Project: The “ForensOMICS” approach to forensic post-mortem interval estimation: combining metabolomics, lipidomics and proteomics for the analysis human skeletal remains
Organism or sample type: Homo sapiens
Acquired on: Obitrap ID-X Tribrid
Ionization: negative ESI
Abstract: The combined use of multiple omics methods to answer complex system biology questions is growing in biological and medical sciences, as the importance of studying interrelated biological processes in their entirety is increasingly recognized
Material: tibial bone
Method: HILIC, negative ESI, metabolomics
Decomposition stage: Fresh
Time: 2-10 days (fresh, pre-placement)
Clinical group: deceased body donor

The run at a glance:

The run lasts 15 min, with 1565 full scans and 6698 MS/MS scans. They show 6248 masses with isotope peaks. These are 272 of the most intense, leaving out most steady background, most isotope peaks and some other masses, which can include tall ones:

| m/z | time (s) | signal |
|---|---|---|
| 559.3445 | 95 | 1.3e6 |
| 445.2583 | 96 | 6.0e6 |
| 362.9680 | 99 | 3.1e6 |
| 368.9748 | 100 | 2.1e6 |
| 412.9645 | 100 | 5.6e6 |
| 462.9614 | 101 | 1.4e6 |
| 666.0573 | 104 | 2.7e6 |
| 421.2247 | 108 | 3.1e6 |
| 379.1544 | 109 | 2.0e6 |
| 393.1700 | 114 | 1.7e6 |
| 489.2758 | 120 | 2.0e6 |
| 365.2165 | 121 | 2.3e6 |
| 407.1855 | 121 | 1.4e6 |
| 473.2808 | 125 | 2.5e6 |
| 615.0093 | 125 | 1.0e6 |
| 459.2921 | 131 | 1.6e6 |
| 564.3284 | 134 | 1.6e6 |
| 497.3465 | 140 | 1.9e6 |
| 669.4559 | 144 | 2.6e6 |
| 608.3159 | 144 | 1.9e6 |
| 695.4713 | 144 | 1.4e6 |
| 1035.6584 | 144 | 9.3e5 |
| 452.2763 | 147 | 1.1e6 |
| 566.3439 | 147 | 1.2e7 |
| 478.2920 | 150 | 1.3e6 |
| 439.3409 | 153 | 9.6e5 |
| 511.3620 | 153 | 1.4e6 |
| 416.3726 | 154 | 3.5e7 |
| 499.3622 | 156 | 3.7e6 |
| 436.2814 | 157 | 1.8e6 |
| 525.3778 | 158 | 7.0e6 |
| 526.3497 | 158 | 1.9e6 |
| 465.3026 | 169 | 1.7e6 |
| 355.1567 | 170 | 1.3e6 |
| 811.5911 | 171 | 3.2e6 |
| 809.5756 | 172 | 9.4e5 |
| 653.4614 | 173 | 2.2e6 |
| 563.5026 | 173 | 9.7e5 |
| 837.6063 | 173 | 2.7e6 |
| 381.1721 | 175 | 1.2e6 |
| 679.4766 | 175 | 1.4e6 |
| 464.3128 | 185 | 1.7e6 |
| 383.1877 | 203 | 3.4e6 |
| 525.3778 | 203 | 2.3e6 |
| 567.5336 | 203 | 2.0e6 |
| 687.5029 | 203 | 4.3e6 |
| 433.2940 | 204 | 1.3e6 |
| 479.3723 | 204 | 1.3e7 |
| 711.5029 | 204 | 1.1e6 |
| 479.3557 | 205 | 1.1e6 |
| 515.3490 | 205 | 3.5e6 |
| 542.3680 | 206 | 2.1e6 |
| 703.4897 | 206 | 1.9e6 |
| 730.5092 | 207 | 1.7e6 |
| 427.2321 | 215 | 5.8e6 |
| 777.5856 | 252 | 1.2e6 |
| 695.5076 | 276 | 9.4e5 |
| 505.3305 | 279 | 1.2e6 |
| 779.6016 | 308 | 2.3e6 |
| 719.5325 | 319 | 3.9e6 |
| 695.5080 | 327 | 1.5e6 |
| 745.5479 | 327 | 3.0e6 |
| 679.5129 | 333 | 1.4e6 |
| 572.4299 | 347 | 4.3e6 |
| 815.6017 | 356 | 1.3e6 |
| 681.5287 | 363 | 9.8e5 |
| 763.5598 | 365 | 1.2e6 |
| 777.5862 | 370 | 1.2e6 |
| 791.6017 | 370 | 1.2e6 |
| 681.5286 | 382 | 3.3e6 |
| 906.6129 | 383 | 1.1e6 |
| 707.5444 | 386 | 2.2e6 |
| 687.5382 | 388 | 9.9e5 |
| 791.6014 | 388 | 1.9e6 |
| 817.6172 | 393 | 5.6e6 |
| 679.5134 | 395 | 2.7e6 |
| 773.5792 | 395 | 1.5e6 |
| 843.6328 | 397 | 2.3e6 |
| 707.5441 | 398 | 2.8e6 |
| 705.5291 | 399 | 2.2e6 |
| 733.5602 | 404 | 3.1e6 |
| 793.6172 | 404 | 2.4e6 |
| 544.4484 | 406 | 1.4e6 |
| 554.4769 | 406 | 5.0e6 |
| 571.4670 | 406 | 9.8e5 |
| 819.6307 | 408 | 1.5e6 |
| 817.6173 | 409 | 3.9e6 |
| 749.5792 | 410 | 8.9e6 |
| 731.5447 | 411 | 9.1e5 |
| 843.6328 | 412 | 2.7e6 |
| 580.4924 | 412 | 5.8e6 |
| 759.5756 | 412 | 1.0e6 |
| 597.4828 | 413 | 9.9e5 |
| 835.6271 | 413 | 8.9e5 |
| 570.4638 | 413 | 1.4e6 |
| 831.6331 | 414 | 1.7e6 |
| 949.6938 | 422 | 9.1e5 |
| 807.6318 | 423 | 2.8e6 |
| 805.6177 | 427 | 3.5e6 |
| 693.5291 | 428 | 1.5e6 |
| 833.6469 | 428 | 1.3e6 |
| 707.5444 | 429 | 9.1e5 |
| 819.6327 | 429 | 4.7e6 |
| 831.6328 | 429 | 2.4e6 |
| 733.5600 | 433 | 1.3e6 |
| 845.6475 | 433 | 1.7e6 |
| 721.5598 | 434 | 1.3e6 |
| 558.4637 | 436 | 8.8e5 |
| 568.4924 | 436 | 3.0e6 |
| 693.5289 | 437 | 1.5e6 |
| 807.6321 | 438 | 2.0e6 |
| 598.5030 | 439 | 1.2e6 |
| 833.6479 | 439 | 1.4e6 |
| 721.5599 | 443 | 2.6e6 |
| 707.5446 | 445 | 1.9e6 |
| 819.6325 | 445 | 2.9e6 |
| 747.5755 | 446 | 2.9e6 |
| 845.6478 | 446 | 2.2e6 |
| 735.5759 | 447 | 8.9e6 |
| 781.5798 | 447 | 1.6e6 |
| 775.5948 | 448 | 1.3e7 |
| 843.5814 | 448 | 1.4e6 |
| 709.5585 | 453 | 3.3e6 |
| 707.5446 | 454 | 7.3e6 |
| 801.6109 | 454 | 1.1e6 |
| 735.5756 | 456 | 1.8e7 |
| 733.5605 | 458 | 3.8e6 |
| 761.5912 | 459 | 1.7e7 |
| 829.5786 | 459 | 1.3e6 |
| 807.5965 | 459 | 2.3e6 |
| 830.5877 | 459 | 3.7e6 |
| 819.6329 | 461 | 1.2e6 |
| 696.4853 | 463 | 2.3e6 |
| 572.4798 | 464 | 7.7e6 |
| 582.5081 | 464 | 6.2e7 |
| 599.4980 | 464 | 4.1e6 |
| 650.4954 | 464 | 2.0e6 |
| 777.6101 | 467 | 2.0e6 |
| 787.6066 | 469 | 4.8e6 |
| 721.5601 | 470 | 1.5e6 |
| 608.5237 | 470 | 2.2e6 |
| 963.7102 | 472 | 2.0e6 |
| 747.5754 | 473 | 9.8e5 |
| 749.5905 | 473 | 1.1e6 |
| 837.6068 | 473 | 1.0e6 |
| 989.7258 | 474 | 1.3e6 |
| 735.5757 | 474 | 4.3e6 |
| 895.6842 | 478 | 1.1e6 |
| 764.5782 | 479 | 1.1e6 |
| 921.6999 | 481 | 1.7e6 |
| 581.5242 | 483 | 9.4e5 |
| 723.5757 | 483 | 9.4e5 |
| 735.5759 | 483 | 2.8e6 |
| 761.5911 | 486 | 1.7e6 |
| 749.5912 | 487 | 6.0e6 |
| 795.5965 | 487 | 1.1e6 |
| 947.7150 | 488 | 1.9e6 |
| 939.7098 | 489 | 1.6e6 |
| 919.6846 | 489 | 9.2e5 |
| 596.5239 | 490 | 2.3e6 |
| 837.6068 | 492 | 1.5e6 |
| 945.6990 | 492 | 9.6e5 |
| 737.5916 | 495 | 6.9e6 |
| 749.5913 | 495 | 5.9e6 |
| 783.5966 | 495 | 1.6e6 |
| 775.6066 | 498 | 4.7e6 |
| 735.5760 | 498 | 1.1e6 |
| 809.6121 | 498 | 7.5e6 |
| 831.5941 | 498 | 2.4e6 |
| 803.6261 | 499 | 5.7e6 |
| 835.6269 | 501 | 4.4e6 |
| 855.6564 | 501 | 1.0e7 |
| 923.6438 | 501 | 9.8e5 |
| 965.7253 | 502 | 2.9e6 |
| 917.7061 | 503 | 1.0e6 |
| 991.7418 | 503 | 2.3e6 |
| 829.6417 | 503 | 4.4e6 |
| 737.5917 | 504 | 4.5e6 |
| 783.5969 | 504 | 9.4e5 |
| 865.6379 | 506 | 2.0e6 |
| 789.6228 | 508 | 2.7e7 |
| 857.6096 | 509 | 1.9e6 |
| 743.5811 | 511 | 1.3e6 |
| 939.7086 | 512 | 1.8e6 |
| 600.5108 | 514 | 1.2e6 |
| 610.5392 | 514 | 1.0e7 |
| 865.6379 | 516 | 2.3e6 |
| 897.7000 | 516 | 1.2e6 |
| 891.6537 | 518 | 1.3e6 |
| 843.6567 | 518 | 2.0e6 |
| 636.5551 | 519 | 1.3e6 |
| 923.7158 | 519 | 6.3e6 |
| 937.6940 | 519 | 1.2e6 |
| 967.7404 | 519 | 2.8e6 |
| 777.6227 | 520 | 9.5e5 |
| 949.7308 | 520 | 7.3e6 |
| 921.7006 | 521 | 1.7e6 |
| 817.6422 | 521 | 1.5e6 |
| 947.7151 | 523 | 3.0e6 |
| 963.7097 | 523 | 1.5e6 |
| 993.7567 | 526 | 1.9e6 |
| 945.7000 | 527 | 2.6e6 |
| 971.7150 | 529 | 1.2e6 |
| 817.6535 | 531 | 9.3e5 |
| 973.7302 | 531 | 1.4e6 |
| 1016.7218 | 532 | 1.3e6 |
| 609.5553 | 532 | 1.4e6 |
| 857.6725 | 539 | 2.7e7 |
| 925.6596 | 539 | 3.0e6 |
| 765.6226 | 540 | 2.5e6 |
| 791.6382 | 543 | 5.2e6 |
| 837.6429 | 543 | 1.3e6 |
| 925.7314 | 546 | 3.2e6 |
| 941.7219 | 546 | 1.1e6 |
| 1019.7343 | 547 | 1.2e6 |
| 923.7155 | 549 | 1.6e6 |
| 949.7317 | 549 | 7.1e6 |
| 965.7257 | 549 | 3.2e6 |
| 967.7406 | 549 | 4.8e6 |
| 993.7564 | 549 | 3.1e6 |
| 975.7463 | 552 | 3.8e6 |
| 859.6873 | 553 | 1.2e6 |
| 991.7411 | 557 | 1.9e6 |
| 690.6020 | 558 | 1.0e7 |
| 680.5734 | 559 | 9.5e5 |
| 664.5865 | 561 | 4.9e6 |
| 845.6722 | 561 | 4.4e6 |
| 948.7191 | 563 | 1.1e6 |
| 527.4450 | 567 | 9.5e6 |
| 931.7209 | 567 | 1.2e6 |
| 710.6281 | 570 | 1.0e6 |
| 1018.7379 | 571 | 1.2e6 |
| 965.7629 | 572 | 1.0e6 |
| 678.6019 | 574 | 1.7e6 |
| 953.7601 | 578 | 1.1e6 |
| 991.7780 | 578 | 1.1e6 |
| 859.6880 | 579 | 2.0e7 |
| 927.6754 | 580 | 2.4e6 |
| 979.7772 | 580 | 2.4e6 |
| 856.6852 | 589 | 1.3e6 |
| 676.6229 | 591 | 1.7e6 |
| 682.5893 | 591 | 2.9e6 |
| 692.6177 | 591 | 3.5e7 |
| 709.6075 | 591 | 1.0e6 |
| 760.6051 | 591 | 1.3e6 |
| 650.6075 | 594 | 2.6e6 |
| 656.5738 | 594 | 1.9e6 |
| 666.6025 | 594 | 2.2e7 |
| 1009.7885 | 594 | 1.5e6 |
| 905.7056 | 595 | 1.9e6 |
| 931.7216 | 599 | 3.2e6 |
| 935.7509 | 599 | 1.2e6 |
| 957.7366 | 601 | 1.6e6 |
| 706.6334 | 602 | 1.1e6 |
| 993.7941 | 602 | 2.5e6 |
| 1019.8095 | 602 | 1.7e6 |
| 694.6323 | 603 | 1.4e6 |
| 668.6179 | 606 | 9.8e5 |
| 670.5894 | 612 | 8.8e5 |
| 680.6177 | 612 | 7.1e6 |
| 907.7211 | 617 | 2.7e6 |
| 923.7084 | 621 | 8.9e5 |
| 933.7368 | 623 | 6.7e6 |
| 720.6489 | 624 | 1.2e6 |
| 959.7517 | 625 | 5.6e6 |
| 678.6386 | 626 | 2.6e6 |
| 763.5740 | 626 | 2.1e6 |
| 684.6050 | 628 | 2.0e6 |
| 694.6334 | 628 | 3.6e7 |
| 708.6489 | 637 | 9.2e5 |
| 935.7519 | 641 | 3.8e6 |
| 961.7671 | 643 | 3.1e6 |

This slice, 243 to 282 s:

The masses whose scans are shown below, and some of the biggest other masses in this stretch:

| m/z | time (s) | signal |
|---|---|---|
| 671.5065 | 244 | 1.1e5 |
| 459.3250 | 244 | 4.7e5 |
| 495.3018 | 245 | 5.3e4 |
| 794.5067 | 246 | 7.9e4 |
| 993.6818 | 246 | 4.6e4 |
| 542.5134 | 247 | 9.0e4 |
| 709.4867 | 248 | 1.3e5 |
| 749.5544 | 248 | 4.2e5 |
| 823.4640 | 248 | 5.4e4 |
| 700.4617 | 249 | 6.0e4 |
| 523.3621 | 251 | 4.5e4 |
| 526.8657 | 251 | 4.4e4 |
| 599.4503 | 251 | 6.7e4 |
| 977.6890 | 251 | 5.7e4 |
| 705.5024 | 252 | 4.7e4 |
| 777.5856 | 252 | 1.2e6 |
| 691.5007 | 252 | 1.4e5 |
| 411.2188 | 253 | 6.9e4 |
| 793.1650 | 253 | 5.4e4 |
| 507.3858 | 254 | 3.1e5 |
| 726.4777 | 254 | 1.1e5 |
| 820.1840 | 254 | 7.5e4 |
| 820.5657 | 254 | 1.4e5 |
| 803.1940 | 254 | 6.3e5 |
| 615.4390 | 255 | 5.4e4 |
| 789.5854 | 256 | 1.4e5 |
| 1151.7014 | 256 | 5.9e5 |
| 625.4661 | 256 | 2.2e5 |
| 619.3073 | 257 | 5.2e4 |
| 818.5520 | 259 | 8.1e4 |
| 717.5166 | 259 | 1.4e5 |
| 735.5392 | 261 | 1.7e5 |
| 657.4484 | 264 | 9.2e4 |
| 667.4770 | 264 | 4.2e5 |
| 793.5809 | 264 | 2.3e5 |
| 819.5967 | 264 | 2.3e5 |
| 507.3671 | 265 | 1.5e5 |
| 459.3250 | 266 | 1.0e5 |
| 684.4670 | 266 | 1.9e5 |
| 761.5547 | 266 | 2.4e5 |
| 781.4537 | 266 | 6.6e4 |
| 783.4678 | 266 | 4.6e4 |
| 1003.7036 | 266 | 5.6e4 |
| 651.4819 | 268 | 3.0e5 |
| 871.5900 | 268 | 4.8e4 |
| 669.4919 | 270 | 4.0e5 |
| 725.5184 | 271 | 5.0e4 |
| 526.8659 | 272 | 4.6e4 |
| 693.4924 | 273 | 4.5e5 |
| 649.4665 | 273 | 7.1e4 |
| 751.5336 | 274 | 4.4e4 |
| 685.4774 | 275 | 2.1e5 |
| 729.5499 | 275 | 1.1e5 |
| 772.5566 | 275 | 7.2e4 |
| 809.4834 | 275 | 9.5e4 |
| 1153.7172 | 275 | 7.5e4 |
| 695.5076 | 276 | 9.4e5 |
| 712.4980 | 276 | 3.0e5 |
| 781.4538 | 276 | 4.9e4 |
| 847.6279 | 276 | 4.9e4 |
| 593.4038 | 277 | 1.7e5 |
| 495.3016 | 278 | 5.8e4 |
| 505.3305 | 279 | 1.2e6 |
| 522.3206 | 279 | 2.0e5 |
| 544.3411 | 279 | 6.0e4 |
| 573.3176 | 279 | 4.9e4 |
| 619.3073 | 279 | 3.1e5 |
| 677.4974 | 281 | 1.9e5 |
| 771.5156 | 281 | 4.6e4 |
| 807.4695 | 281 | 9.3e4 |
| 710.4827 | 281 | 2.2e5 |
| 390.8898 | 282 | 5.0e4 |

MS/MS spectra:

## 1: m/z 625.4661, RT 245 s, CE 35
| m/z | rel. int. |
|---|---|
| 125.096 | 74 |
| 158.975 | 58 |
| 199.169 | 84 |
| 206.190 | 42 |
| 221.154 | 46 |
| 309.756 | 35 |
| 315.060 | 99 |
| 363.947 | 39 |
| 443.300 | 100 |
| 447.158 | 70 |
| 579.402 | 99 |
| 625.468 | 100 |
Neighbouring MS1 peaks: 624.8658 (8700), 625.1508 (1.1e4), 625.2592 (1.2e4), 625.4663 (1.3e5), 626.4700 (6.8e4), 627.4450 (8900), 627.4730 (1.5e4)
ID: Ion formula probably C36H65O8-.

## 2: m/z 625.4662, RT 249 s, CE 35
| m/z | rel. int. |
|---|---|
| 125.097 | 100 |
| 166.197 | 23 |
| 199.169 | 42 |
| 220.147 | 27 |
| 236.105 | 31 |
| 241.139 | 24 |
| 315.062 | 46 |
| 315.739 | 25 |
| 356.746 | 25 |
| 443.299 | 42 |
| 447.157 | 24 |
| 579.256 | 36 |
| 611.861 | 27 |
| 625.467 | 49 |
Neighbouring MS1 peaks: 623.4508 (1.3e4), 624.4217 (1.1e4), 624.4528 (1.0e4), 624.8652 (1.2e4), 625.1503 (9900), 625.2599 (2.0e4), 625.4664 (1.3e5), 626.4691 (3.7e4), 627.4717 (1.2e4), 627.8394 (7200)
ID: Ion formula probably C36H65O8-.

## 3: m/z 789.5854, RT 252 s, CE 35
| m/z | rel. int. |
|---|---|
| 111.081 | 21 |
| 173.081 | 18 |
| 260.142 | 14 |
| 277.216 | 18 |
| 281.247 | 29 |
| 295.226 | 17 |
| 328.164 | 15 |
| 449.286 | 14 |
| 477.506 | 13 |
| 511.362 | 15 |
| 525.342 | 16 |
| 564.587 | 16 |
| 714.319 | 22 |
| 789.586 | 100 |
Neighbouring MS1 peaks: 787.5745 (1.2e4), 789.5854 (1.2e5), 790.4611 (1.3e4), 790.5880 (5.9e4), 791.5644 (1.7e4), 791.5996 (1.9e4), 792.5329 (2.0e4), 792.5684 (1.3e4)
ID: Ion formula probably C47H81O9-. This scan alone may not settle the call.

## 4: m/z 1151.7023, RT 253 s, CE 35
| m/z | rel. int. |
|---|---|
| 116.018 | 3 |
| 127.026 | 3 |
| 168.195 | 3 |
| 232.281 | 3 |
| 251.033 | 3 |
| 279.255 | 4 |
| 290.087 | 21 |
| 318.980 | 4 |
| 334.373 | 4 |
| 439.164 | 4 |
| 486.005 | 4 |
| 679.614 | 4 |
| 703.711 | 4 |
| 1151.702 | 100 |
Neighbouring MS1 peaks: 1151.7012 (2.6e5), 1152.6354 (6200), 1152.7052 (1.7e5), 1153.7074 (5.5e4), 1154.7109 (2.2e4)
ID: [M-H]- of C57H104N2O21; a weak lead is GM3 d18:1/16:0, CCCCCCCCCCCCCC=CC(O)C(COC1OC(CO)C(OC2OC(CO)C(O)C(OC3(C(=O)O)CC(O)C(NC(C)=O)C(C(O)C(O)CO)O3)C2O)C(O)C1O)NC(=O)CCCCCCCCCCCCCCC or something close to it. Likely class: Sphingolipids.
Candidates for C57H104N2O21 [M-H]-, with the chance of each:
  GM3 d18:1/16:0, CCCCCCCCCCCCCC=CC(O)C(COC1OC(CO)C(OC2OC(CO)C(O)C(OC3(C(=O)O)CC(O)C(NC(C)=O)C(C(O)C(O)CO)O3)C2O)C(O)C1O)NC(=O)CCCCCCCCCCCCCCC: 0.38
  GM3 d20:1/14:0, CCCCCCCCCCCCCCCC=CC(O)C(COC1OC(CO)C(OC2OC(CO)C(O)C(OC3(C(=O)O)CC(O)C(NC(C)=O)C(C(O)C(O)CO)O3)C2O)C(O)C1O)NC(=O)CCCCCCCCCCCCC: 0.10
  GM3 d18:0/16:1, CCCCCCC=CCCCCCCCC(=O)NC(COC1OC(CO)C(OC2OC(CO)C(O)C(OC3(C(=O)O)CC(O)C(NC(C)=O)C(C(O)C(O)CO)O3)C2O)C(O)C1O)C(O)CCCCCCCCCCCCCCC: 0.08
  GM3 d20:0/14:1, CCCCC=CCCCCCCCC(=O)NC(COC1OC(CO)C(OC2OC(CO)C(O)C(OC3(C(=O)O)CC(O)C(NC(C)=O)C(C(O)C(O)CO)O3)C2O)C(O)C1O)C(O)CCCCCCCCCCCCCCCCC: 0.06
  not listed: 0.38
Peak assignments:
  127.026: C5H5NO3-•
  290.087: C11H16NO8-
  318.980: C9H5NO12-•
  703.711: C51H91-
  1151.702: C57H103N2O21- (precursor)

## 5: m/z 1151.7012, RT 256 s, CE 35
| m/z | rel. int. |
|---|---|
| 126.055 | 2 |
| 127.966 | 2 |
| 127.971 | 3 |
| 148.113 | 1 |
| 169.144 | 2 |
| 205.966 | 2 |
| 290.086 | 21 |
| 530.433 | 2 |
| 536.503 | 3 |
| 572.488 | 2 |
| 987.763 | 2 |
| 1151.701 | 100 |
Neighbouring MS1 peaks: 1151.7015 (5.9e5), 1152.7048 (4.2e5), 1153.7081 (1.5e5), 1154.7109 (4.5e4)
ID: Ion C57H103N2O21-, likely [M-H]- of C57H104N2O21; structure open.
Candidates for C57H104N2O21 [M-H]-, with the chance of each:
  GM3 d18:1/16:0, CCCCCCCCCCCCCC=CC(O)C(COC1OC(CO)C(OC2OC(CO)C(O)C(OC3(C(=O)O)CC(O)C(NC(C)=O)C(C(O)C(O)CO)O3)C2O)C(O)C1O)NC(=O)CCCCCCCCCCCCCCC: 0.30
  GM3 d20:1/14:0, CCCCCCCCCCCCCCCC=CC(O)C(COC1OC(CO)C(OC2OC(CO)C(O)C(OC3(C(=O)O)CC(O)C(NC(C)=O)C(C(O)C(O)CO)O3)C2O)C(O)C1O)NC(=O)CCCCCCCCCCCCC: 0.09
  GM3 d20:0/14:1, CCCCC=CCCCCCCCC(=O)NC(COC1OC(CO)C(OC2OC(CO)C(O)C(OC3(C(=O)O)CC(O)C(NC(C)=O)C(C(O)C(O)CO)O3)C2O)C(O)C1O)C(O)CCCCCCCCCCCCCCCCC: 0.05
  CCCCCC=CCCCCCCCC(=O)NC(COC1OC(CO)C(OC2OC(CO)C(O)C(OC3(C(=O)O)CC(O)C(NC(C)=O)C(C(O)C(O)CO)O3)C2O)C(O)C1O)C(O)CCCCCCCCCCCCCCCC: 0.03
  GM3 d18:0/16:1, CCCCCCC=CCCCCCCCC(=O)NC(COC1OC(CO)C(OC2OC(CO)C(O)C(OC3(C(=O)O)CC(O)C(NC(C)=O)C(C(O)C(O)CO)O3)C2O)C(O)C1O)C(O)CCCCCCCCCCCCCCC: 0.03
  not listed: 0.50
Peak assignments:
  126.055: C6H8NO2-
  148.113: C10H14N-
  290.086: C11H16NO8-
  1151.701: C57H103N2O21- (precursor)

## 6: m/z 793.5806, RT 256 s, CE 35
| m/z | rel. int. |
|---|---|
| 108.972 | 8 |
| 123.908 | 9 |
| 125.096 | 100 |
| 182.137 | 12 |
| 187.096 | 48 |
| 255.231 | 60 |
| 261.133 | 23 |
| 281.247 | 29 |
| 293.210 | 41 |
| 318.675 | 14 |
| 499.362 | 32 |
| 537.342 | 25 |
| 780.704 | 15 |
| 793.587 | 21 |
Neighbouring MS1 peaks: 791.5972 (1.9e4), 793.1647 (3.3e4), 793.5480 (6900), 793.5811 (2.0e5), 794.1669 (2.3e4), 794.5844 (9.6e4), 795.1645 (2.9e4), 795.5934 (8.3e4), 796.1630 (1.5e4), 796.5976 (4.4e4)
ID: The ion is C46H81O10-. Likely class: Glycerolipids.
Peak assignments:
  125.096: C8H13O-
  187.096: C9H15O4-
  255.231: C16H31O2-
  261.133: C12H21O6-
  281.247: C18H33O2-
  293.210: C18H29O3-
  499.362: C28H51O7-
  537.342: C30H49O8-
  793.587: C46H81O10- (precursor)

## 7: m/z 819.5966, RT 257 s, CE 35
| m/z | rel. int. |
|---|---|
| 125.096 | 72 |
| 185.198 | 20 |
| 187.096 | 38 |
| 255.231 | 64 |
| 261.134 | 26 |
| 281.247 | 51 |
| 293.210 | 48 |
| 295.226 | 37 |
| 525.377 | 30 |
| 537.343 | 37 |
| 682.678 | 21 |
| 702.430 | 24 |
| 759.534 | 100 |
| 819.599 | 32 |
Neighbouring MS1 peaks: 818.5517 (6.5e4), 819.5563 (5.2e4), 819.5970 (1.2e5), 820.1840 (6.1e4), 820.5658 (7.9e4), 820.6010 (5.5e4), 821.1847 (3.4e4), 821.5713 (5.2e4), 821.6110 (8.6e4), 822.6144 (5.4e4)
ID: The ion is C48H83O10-. Likely class: Glycerolipids. This scan alone may not settle the call.
Peak assignments:
  125.096: C8H13O-
  187.096: C9H15O4-
  255.231: C16H31O2-
  261.134: C12H21O6-
  281.247: C18H33O2-
  293.210: C18H29O3-
  295.226: C18H31O3-
  525.377: C30H53O7-
  819.599: C48H83O10- (precursor)

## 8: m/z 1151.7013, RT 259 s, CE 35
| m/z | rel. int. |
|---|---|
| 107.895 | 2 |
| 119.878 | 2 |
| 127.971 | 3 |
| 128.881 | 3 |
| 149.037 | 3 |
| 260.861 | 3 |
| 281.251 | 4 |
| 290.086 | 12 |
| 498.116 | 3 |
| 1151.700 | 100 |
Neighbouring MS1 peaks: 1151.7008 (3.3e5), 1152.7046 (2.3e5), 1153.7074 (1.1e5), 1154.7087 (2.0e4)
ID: Ion C57H103N2O21-, likely [M-H]- of C57H104N2O21; structure open.

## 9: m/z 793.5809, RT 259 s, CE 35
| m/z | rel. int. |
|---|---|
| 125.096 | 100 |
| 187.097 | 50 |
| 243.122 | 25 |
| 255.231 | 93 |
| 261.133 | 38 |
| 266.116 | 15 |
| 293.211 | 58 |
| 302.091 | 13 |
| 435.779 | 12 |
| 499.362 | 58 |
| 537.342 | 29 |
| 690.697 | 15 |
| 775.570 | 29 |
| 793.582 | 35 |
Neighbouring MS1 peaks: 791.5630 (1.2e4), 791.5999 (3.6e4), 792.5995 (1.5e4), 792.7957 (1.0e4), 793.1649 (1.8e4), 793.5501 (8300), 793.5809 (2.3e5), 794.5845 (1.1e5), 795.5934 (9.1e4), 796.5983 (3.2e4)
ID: The ion is C46H81O10-. Likely class: Glycerolipids.
Peak assignments:
  125.096: C8H13O-
  187.097: C9H15O4-
  243.122: C12H19O5-
  255.231: C16H31O2-
  261.133: C12H21O6-
  293.211: C18H29O3-
  499.362: C28H51O7-
  537.342: C30H49O8-
  775.570: C46H79O9- (H2O lost)
  793.582: C46H81O10- (precursor)

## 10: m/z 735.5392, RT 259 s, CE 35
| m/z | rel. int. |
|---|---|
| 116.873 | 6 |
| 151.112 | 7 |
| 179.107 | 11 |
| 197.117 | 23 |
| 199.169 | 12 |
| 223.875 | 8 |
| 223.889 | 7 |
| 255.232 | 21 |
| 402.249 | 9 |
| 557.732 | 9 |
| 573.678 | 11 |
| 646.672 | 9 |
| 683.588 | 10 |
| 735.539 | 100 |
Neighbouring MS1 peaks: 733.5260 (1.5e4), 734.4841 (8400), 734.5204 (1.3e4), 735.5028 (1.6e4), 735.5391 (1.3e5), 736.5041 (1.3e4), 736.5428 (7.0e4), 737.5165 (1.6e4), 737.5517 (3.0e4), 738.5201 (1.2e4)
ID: No annotation.

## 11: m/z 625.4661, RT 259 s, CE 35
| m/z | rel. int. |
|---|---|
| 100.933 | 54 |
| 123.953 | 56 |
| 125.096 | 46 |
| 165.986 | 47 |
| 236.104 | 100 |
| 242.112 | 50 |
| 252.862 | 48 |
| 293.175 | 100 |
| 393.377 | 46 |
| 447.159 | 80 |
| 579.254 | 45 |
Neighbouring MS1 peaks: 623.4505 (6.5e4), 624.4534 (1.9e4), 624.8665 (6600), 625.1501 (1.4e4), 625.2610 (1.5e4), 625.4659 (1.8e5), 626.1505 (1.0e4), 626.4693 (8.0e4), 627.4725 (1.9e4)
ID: Ion formula probably C36H65O8-.

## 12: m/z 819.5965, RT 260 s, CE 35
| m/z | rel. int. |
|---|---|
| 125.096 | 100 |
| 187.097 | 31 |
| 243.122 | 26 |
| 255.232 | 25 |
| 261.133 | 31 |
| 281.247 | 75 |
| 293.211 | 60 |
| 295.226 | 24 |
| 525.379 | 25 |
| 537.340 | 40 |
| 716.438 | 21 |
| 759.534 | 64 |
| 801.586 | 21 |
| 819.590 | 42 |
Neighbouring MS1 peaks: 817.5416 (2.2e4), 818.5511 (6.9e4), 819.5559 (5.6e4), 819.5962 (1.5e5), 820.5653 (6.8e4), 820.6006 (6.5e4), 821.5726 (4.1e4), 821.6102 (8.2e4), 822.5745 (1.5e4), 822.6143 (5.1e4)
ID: Ion formula probably C48H83O10-.
Peak assignments:
  125.096: C8H13O-
  187.097: C9H15O4-
  243.122: C12H19O5-
  255.232: C16H31O2-
  261.133: C12H21O6-
  281.247: C18H33O2-
  293.211: C18H29O3-
  295.226: C18H31O3-
  537.340: C30H49O8-
  801.586: C48H81O9- (H2O lost)
  819.590: C48H83O10- (precursor)

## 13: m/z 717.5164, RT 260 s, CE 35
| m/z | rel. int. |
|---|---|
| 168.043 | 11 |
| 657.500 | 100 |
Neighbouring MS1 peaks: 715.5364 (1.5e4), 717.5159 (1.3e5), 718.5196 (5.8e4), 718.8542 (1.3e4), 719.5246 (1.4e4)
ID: Ion formula probably C38H74N2O8P-.

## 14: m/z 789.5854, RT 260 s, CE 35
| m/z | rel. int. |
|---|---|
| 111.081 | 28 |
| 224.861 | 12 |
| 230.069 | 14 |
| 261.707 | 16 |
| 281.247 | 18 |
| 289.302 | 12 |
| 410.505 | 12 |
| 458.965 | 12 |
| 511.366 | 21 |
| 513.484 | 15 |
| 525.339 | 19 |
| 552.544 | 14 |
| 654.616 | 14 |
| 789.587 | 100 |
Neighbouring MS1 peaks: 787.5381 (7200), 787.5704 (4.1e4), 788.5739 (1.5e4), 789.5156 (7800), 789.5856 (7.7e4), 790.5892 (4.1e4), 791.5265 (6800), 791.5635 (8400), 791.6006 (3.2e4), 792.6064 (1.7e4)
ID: Ion formula probably C47H81O9-. This scan alone may not settle the call.

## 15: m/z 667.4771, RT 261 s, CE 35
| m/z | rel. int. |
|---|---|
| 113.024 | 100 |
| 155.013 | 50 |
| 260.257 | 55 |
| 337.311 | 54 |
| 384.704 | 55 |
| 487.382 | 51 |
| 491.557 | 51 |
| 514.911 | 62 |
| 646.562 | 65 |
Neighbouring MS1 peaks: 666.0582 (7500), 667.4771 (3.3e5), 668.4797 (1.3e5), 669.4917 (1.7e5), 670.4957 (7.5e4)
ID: Ion formula probably C38H67O9-. Some main peaks are unassigned, so the spectrum may be mixed.

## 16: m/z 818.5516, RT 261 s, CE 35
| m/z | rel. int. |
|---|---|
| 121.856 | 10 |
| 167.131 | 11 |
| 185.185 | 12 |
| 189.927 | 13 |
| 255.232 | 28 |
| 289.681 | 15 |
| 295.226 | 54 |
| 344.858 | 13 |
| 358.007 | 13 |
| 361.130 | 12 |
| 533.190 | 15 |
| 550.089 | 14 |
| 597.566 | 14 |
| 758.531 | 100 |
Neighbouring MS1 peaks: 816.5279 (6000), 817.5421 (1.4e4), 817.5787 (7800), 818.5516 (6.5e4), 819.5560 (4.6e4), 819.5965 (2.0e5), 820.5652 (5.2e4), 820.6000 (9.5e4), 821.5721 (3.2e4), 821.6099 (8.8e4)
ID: Likely the lipid PC 34:2;O (C42H80NO9P, [M+HCOO]-).
Peak assignments:
  255.232: C16H31O2-
  295.226: C18H31O3-
  758.531: C41H77NO9P- (C2H4O2 lost)

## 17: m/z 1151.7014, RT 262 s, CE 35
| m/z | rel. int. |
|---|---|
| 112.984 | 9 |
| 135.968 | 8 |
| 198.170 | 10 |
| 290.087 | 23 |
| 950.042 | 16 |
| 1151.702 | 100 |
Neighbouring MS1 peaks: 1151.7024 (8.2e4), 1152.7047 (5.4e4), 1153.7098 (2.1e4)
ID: Ion C57H103N2O21-, likely [M-H]- of C57H104N2O21; structure open.

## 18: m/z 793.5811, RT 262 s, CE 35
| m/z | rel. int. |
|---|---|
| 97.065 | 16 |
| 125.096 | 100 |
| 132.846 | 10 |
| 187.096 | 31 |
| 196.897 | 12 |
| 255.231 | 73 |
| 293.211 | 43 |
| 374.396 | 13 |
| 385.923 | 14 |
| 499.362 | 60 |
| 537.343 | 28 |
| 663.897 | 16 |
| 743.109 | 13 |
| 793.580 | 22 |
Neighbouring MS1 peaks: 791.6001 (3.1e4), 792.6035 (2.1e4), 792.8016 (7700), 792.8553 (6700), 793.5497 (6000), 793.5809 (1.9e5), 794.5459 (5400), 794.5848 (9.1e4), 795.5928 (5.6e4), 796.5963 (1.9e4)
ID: The ion is C46H81O10-. Likely class: Glycerolipids.
Peak assignments:
  97.065: C6H9O-
  125.096: C8H13O-
  187.096: C9H15O4-
  255.231: C16H31O2-
  293.211: C18H29O3-
  499.362: C28H51O7-
  793.580: C46H81O10- (precursor)

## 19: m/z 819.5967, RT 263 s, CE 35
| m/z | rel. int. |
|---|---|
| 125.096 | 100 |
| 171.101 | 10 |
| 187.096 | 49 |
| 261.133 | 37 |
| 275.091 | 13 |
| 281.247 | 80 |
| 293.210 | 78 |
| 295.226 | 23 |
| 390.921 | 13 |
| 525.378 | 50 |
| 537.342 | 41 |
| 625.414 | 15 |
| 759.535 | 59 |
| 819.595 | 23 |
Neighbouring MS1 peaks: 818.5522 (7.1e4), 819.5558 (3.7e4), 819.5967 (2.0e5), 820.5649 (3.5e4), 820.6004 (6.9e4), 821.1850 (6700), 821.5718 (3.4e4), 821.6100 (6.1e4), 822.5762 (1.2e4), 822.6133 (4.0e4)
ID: Ion formula probably C48H83O10-.
Peak assignments:
  125.096: C8H13O-
  171.101: C9H15O3-
  187.096: C9H15O4-
  261.133: C12H21O6-
  275.091: C15H15O5-
  281.247: C18H33O2-
  293.210: C18H29O3-
  295.226: C18H31O3-
  525.378: C30H53O7-
  537.342: C30H49O8-
  759.535: C45H75O9- (C3H8O lost)
  819.595: C48H83O10- (precursor)

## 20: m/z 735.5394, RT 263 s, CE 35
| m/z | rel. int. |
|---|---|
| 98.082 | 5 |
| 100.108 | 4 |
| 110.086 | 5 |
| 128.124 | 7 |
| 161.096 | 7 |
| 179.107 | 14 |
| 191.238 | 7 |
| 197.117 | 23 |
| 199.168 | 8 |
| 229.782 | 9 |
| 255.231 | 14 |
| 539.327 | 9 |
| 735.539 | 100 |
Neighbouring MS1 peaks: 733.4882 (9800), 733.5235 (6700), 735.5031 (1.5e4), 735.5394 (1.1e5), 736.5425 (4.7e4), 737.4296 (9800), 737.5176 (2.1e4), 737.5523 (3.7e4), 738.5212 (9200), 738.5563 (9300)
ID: Candidate ion formulas, none certain: C43H75O9- 0.80. Top candidate: [M-H]- of C43H76O9. Under C43H75O9-: fragment formulas: 255.231 C16H31O2-, 197.117 C11H17O3-, 179.107 C11H15O2-, 161.096 C11H13O-.

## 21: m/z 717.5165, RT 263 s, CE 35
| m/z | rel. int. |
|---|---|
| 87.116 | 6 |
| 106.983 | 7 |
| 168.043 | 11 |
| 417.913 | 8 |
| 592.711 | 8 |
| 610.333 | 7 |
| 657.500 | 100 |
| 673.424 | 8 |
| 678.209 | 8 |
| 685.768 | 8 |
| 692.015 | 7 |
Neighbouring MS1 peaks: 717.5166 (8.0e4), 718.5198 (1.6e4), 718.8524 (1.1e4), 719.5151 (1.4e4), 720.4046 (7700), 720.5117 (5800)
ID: The ion is C38H74N2O8P-. This scan alone may not settle the call.

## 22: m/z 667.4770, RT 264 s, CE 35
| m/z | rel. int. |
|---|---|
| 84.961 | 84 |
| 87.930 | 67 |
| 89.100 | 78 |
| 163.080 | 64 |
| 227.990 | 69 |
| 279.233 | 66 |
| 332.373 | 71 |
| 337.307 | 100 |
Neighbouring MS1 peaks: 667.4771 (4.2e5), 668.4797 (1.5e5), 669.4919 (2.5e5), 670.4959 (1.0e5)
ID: Ion formula probably C38H67O9-. Another ion of the same compound would help confirm this. Some main peaks are unassigned, so the spectrum may be mixed.

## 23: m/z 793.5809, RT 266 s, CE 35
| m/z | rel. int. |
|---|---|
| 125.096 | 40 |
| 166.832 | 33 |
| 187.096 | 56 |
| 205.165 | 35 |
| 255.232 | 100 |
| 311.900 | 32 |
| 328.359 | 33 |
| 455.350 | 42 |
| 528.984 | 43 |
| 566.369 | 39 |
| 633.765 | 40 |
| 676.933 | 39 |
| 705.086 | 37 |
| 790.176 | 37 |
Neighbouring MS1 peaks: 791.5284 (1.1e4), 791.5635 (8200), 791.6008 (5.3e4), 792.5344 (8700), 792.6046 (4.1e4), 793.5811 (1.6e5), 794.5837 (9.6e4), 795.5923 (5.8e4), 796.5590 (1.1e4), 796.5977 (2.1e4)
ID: The ion is C46H81O10-. This scan alone may not settle the call. Some main peaks are unassigned, so the spectrum may be mixed.

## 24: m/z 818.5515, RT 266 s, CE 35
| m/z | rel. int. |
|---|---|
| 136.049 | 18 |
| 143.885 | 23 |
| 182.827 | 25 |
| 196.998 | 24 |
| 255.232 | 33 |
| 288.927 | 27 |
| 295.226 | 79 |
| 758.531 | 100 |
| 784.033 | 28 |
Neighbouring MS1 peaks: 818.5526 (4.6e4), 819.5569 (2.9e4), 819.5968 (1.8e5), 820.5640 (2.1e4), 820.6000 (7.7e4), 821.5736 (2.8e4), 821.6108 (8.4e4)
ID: Likely the lipid PC 34:2;O (C42H80NO9P, [M+HCOO]-).
Peak assignments:
  255.232: C16H31O2-
  295.226: C18H31O3-
  758.531: C41H77NO9P- (C2H4O2 lost)

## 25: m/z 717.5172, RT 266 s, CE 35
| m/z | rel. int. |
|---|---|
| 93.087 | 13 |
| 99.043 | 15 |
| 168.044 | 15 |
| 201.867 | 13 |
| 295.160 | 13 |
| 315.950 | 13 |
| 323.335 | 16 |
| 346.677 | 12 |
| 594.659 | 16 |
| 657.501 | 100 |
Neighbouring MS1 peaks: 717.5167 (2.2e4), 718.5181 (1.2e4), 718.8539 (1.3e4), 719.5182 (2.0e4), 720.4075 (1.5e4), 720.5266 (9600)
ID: Ion formula probably C38H74N2O8P-.

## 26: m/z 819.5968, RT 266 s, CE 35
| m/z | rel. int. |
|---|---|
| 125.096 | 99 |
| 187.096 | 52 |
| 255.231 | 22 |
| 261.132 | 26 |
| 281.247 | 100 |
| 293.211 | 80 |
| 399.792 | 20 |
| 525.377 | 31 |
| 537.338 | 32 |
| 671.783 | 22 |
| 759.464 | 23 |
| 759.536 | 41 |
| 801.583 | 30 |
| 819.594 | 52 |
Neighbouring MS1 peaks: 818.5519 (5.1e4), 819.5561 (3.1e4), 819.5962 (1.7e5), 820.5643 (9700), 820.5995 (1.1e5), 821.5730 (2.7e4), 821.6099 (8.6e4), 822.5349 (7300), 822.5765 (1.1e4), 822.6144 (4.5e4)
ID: Ion formula probably C48H83O10-.
Peak assignments:
  125.096: C8H13O-
  187.096: C9H15O4-
  255.231: C16H31O2-
  261.132: C12H21O6-
  281.247: C18H33O2-
  293.211: C18H29O3-
  525.377: C30H53O7-
  759.536: C45H75O9- (C3H8O lost)
  801.583: C48H81O9- (H2O lost)
  819.594: C48H83O10- (precursor)

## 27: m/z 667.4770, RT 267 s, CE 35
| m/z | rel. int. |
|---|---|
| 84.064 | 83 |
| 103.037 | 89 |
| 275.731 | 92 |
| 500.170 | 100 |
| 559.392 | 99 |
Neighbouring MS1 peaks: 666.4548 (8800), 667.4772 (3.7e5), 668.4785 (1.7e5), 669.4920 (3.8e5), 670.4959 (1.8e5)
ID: Ion formula probably C38H67O9-. Another ion of the same compound would help confirm this. Some main peaks are unassigned, so the spectrum may be mixed.

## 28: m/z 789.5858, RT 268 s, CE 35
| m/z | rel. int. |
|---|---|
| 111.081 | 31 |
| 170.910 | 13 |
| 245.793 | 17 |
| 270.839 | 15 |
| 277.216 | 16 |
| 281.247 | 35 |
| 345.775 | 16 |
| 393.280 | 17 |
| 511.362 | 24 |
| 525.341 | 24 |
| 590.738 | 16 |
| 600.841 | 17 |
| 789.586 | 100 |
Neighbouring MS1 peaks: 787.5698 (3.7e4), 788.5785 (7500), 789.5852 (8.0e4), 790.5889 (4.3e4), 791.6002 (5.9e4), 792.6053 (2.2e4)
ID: Ion formula probably C47H81O9-.
Peak assignments:
  111.081: C7H11O-
  277.216: C18H29O2-
  281.247: C18H33O2-
  511.362: C29H51O7-
  525.341: C29H49O8-
  789.586: C47H81O9- (precursor)

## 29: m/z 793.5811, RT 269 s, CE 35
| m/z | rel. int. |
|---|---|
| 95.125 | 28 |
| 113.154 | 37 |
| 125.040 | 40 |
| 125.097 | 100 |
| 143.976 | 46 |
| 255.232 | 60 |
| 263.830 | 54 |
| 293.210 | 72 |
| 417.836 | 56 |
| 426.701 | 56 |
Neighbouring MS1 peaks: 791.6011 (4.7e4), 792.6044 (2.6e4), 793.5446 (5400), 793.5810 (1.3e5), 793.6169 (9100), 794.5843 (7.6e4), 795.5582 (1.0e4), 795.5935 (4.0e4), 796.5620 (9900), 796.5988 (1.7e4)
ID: The ion is C46H81O10-. This scan alone may not settle the call. Some main peaks are unassigned, so the spectrum may be mixed.

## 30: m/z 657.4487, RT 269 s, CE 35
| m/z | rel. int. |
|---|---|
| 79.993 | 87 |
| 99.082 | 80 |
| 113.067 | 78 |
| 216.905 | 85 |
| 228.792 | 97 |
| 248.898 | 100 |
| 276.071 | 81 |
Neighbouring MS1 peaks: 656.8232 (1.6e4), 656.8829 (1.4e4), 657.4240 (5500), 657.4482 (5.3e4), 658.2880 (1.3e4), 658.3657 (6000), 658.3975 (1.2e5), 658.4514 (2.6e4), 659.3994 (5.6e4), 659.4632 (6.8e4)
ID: Elutes with scan 15, and the two masses fit one molecule, C37H66O7, as [M+HCOO]- there and [M+Cl]- here. The ion is then C37H66ClO7-.

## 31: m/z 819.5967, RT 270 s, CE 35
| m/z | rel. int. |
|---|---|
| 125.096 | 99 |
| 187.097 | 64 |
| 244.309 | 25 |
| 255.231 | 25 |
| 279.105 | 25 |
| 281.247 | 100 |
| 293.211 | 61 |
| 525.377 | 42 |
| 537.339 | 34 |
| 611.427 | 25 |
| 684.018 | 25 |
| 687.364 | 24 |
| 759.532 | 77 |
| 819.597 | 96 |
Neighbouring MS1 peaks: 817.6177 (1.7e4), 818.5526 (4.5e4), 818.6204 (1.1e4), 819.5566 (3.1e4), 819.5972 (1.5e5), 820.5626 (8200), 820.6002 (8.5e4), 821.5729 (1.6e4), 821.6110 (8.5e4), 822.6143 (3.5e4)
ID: The ion is C48H83O10-. This scan alone may not settle the call.

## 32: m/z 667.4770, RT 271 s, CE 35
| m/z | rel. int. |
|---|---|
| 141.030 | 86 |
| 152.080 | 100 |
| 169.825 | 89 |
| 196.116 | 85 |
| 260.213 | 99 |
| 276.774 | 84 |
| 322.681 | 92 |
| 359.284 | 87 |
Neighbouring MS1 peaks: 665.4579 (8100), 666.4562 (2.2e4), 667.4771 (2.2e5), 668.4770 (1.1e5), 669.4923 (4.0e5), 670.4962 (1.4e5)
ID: Ion formula probably C38H67O9-. Another ion of the same compound would help confirm this. Some main peaks are unassigned, so the spectrum may be mixed.

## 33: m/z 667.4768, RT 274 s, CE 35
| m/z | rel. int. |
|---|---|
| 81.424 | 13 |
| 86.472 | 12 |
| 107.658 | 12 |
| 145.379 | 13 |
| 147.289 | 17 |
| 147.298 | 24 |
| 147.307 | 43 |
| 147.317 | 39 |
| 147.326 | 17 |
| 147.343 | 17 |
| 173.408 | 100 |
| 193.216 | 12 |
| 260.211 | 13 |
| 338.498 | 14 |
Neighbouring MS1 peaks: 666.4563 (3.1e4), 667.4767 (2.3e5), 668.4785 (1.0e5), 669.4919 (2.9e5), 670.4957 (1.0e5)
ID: Ion formula probably C38H67O9-. Another ion of the same compound would help confirm this. Some main peaks are unassigned, so the spectrum may be mixed.

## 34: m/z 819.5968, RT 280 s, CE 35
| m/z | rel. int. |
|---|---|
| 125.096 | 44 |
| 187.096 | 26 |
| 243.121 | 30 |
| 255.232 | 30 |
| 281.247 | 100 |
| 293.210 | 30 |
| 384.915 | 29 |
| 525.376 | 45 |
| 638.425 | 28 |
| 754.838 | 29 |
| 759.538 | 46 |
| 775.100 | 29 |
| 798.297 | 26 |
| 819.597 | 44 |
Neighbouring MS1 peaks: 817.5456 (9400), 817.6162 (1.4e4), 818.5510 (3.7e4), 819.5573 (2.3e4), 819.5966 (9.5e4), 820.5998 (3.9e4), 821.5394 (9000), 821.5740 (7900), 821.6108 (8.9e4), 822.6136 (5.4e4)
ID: The ion is C48H83O10-. This scan alone may not settle the call.

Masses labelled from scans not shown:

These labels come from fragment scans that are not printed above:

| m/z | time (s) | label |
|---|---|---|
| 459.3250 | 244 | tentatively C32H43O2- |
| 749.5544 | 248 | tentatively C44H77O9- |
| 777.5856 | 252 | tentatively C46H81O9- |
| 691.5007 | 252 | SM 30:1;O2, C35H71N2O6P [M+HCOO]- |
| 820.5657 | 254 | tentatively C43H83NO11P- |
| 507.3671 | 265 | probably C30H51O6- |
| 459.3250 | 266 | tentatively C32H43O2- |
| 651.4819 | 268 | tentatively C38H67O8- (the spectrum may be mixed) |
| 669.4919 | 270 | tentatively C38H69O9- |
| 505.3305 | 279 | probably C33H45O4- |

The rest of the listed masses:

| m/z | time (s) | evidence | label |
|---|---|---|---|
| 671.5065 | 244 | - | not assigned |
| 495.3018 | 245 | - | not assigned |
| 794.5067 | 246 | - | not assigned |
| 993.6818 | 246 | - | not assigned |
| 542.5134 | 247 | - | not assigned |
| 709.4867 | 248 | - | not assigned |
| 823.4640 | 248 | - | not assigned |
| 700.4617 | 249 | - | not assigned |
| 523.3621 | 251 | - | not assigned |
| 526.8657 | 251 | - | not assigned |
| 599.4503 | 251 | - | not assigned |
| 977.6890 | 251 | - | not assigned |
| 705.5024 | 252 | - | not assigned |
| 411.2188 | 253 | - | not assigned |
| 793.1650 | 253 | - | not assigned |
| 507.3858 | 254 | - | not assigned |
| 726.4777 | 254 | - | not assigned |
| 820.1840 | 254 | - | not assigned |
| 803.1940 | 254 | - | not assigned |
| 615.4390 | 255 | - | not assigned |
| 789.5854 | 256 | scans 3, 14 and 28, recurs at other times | tentatively C47H81O9- (perhaps background, or a peak's tail) |
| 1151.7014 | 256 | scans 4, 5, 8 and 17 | tentatively GM3 d18:1/16:0 or an isomer, C57H104N2O21 [M-H]- |
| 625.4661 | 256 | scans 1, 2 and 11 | tentatively C36H65O8- |
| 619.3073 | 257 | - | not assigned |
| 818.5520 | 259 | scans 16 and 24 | likely PC 34:2;O, C42H80NO9P [M+HCOO]- |
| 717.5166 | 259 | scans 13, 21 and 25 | tentatively C38H74N2O8P- |
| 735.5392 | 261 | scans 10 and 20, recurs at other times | not assigned (perhaps background, or a peak's tail) |
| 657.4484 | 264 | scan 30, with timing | probably [M+Cl]- of the molecule that gives 667.4770 (tentatively C37H66O7) |
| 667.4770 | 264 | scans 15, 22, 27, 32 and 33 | tentatively C38H67O9- (the spectrum may be mixed), which with 657.4484 and 684.4670 fits [M+HCOO]- of C37H66O7 |
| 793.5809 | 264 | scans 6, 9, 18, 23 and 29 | C46H81O10- |
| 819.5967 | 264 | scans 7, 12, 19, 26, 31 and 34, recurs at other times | probably C48H83O10- (perhaps background, or a peak's tail) |
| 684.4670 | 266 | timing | probably [M+NO3]- of the molecule that gives 667.4770 (tentatively C37H66O7) |
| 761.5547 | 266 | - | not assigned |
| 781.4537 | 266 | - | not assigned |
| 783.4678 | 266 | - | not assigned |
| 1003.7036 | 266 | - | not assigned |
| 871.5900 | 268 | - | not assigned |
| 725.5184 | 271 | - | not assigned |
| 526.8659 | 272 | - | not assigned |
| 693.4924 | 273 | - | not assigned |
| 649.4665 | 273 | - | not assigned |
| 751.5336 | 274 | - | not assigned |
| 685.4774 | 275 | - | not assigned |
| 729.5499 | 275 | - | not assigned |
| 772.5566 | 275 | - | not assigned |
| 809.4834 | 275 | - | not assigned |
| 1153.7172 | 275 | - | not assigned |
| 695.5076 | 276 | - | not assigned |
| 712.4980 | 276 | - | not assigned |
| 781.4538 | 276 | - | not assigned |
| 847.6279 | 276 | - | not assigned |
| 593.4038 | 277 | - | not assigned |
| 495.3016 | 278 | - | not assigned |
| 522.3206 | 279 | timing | probably [M+NO3]- of the molecule that gives 505.3305 (C32H44O2) |
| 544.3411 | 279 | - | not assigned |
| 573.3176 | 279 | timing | probably [M+HCOO+HCOONa]- of the molecule that gives 505.3305 (C32H44O2) |
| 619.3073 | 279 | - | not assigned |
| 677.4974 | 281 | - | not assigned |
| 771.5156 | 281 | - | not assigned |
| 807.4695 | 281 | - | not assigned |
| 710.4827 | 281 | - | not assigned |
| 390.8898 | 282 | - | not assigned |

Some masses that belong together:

- At 264 s, 3 masses probably come from one molecule, C37H66O7: 667.4770 [M+HCOO]-, 657.4484 [M+Cl]- and 684.4670 [M+NO3]-.
- At 279 s, 3 masses probably come from one molecule, C32H44O2: 505.3305 [M+HCOO]-, 522.3206 [M+NO3]- and 573.3176 [M+HCOO+HCOONa]-.